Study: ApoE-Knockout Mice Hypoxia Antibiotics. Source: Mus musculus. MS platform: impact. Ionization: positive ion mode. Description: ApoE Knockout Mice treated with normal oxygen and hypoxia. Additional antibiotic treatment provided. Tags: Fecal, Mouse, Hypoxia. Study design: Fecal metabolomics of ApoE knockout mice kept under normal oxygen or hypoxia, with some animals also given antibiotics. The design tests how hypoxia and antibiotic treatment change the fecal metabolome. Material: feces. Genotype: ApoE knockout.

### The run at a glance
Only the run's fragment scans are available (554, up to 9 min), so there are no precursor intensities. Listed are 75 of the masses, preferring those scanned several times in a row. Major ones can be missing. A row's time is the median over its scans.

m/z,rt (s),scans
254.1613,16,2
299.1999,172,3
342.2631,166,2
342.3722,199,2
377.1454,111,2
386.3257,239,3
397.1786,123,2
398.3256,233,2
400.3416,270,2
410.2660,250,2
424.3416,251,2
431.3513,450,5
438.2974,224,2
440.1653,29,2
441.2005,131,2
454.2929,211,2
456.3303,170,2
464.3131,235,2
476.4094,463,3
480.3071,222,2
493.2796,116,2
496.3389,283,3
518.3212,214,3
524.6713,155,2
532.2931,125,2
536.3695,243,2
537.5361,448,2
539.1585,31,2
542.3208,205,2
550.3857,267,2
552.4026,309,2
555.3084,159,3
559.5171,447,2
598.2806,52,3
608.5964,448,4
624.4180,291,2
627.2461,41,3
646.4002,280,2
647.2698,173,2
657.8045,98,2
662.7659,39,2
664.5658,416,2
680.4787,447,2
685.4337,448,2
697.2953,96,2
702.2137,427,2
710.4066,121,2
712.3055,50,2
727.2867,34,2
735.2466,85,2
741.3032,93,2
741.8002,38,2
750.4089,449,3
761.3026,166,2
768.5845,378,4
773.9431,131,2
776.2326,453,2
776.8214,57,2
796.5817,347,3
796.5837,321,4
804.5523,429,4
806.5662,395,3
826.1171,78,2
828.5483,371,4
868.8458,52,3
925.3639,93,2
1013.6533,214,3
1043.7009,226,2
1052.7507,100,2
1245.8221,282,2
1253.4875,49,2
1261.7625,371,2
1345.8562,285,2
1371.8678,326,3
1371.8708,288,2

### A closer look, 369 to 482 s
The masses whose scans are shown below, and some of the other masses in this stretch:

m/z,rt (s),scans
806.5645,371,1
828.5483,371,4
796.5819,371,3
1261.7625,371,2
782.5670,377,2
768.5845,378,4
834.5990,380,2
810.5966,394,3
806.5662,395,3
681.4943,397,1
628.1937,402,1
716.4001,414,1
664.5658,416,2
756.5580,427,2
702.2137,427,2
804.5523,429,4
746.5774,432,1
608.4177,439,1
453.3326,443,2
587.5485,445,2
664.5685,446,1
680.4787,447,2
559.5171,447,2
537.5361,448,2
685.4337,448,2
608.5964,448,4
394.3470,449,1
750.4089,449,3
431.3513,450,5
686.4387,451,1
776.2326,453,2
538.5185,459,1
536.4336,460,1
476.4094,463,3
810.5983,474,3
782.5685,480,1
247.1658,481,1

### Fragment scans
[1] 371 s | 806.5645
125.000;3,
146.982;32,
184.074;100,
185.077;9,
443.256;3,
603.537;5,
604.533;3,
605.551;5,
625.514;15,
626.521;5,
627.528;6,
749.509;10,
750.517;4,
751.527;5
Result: Tentatively the lipid PC 38:6 (C46H80NO8P, [M+H]+). (p = 0.60).
Peaks: m/z 184.074 C5H15NO4P+; m/z 605.551 C39H73O4+; m/z 625.514 C34H74O7P+; m/z 749.509 C43H74O8P+; m/z 751.527 C43H76O8P+

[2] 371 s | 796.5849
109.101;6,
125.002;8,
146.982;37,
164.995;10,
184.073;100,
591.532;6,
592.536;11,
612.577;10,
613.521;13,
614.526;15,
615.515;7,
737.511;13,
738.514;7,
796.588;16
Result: Ion formula probably C45H83NO8P+.
Peaks: m/z 109.101 C8H13+; m/z 164.995 C4H6O5P+; m/z 184.073 C5H15NO4P+; m/z 591.532 C38H71O4+; m/z 614.526 C36H73NO4P+; m/z 615.515 C43H67O2+; m/z 737.511 C42H74O8P+; m/z 796.588 C45H83NO8P+ (precursor)

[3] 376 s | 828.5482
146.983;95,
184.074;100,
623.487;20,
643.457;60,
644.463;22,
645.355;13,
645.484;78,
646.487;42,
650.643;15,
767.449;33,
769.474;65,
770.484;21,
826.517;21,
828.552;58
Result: Appears at about the same time as scan 1, and the two masses fit one molecule, C46H80NO8P, as [M+H]+ there and [M+Na]+ here. That would make the ion C46H80NNaO8P+.
Peaks: m/z 769.474 C43H71NaO8P+; m/z 770.484 C43H72NaO8P+•; m/z 828.552 C46H80NNaO8P+ (precursor)

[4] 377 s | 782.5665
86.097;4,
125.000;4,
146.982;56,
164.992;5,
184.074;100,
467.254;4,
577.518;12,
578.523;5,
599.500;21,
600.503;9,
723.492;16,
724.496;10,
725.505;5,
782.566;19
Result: The ion is C42H82NNaO8P+. (p = 0.97).
Peaks: m/z 146.982 C2H5NaO4P+; m/z 164.992 C2H7NaO5P+; m/z 467.254 C23H41NaO6P+; m/z 723.492 C39H73NaO8P+; m/z 725.505 C39H75NaO8P+; m/z 782.566 C42H82NNaO8P+ (precursor)

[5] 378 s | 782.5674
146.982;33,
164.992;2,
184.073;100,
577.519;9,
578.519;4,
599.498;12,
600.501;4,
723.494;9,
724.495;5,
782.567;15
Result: The ion is C42H82NNaO8P+. (p = 0.97).
Peaks: m/z 146.982 C2H5NaO4P+; m/z 577.519 C37H69O4+; m/z 599.498 C37H68NaO4+; m/z 723.494 C39H73NaO8P+; m/z 782.567 C42H82NNaO8P+ (precursor)

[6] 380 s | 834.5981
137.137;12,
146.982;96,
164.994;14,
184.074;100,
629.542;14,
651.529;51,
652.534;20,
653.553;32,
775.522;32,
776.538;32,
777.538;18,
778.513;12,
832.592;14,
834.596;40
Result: Likely the lipid PC 40:6 (C48H84NO8P, [M+H]+).

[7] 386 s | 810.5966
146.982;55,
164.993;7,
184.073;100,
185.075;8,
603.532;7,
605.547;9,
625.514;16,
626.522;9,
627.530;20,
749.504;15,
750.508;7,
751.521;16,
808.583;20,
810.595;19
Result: The ion is C44H86NNaO8P+. (p = 0.95). Likely class: Glycerophospholipids.
Peaks: m/z 146.982 C2H5NaO4P+; m/z 164.993 C2H7NaO5P+; m/z 626.522 C35H74NNaO4P+; m/z 627.530 C39H72NaO4+; m/z 751.521 C41H77NaO8P+; m/z 810.595 C44H86NNaO8P+ (precursor)

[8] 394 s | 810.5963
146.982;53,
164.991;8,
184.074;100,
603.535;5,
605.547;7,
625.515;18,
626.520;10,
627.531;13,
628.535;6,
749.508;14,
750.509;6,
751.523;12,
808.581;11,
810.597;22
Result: C46H85NO8P+; most likely C46H84NO8P as [M+H]+. No structure assigned. (p = 0.95).
Peaks: m/z 184.074 C5H15NO4P+; m/z 603.535 C39H71O4+; m/z 605.547 C39H73O4+; m/z 810.597 C46H85NO8P+ (precursor)

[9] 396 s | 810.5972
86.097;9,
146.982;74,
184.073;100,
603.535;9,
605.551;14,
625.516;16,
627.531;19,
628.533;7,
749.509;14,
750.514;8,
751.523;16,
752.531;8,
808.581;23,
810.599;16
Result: The ion is C44H86NNaO8P+. (p = 0.95).
Peaks: m/z 86.097 C5H12N+; m/z 146.982 C2H5NaO4P+; m/z 603.535 C39H71O4+; m/z 605.551 C39H73O4+; m/z 751.523 C41H77NaO8P+; m/z 810.599 C44H86NNaO8P+ (precursor)

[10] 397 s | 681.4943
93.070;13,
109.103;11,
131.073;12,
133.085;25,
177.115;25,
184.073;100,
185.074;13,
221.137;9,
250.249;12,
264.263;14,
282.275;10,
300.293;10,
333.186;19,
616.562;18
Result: Likely the lipid SM 33:5;O2 (C38H69N2O6P, [M+H]+). This scan alone may not settle the call. (p = 0.71).
Peaks: m/z 93.070 C7H9+; m/z 184.073 C5H15NO4P+; m/z 333.186 C23H25O2+

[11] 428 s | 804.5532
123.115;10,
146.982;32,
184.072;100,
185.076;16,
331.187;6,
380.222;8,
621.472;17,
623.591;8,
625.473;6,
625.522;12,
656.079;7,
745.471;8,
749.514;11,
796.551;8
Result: C46H79NO8P+; most likely C46H78NO8P as [M+H]+. No structure assigned. (p = 0.91).
Peaks: m/z 184.072 C5H15NO4P+; m/z 331.187 C13H32O7P+; m/z 380.222 C24H30NO3+; m/z 625.473 C40H66O3P+; m/z 625.522 C44H67NO+•

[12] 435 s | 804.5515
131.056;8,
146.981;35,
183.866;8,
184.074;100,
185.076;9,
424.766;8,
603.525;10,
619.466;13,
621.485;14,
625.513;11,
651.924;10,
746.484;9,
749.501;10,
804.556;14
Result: C46H79NO8P+; most likely C46H78NO8P as [M+H]+. No structure assigned. (p = 0.92).
Peaks: m/z 184.074 C5H15NO4P+; m/z 749.501 C42H72NO8P+•; m/z 804.556 C46H79NO8P+ (precursor)

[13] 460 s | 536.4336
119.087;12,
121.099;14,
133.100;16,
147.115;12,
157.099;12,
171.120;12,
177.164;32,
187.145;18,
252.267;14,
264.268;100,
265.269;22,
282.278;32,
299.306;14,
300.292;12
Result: By mass alone: 133.100 C10H13+.

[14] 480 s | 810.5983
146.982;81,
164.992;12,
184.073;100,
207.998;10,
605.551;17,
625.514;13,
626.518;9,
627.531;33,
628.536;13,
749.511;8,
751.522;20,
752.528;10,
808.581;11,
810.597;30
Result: The ion is C44H86NNaO8P+. (p = 0.95).
Peaks: m/z 146.982 C2H5NaO4P+; m/z 164.992 C2H7NaO5P+; m/z 207.998 C3H8NNaO6P+; m/z 605.551 C39H73O4+; m/z 627.531 C39H72NaO4+; m/z 751.522 C41H77NaO8P+; m/z 810.597 C44H86NNaO8P+ (precursor)

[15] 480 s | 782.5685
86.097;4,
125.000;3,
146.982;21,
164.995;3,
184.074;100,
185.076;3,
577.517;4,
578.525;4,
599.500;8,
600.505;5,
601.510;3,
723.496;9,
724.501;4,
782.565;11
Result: The ion is C42H82NNaO8P+. (p = 0.97).
Peaks: m/z 146.982 C2H5NaO4P+

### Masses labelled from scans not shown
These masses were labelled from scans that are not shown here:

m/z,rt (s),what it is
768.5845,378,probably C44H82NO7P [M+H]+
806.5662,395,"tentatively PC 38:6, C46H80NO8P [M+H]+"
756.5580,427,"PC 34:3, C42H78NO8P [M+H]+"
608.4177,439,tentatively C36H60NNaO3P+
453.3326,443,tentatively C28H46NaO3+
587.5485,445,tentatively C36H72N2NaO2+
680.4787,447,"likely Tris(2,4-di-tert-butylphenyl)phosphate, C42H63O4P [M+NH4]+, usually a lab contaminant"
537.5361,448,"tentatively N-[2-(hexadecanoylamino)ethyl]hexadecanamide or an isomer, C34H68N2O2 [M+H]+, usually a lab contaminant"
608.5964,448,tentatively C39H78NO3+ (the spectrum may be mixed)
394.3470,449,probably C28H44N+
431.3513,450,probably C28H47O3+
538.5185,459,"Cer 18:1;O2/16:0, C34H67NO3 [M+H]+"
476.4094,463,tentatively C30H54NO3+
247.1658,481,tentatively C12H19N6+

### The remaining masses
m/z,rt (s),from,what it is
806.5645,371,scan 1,"tentatively PC 38:6, C46H80NO8P [M+H]+"
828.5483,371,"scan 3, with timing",probably [M+Na]+ of the molecule that gives 806.5645 (tentatively PC 38:6)
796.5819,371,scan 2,tentatively C45H83NO8P+
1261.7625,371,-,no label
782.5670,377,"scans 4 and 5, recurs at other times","C42H82NNaO8P+ (perhaps background, or a peak's tail)"
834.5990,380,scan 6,"likely PC 40:6, C48H84NO8P [M+H]+"
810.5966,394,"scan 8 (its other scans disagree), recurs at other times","probably C46H84NO8P [M+H]+ (perhaps background, or a peak's tail)"
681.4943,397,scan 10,"likely SM 33:5;O2, C38H69N2O6P [M+H]+"
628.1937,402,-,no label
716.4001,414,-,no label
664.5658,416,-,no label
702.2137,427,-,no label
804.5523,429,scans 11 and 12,probably C46H78NO8P [M+H]+
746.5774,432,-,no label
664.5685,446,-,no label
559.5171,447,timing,"probably [M+Na]+ of the molecule that gives 537.5361 (tentatively N-[2-(hexadecanoylamino)ethyl]hexadecanamide or an isomer), usually a lab contaminant"
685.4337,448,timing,"probably [M+Na]+ of the molecule that gives 680.4787 (likely Tris(2,4-di-tert-butylphenyl)phosphate), usually a lab contaminant"
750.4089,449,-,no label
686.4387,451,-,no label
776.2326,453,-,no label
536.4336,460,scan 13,no label
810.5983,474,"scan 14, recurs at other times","C44H86NNaO8P+ (perhaps background, or a peak's tail)"
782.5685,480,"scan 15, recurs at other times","C42H82NNaO8P+ (perhaps background, or a peak's tail)"

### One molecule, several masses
- At 371 s, 2 masses probably come from one molecule, tentatively PC 38:6 (C46H80NO8P): 806.5645 [M+H]+ and 828.5483 [M+Na]+.
- At 447 s, 2 masses probably come from one molecule, likely Tris(2,4-di-tert-butylphenyl)phosphate (C42H63O4P), usually a lab contaminant: 680.4787 [M+NH4]+ and 685.4337 [M+Na]+.
- At 448 s, 2 masses probably come from one molecule, tentatively N-[2-(hexadecanoylamino)ethyl]hexadecanamide or an isomer (C34H68N2O2), usually a lab contaminant: 537.5361 [M+H]+ and 559.5171 [M+Na]+.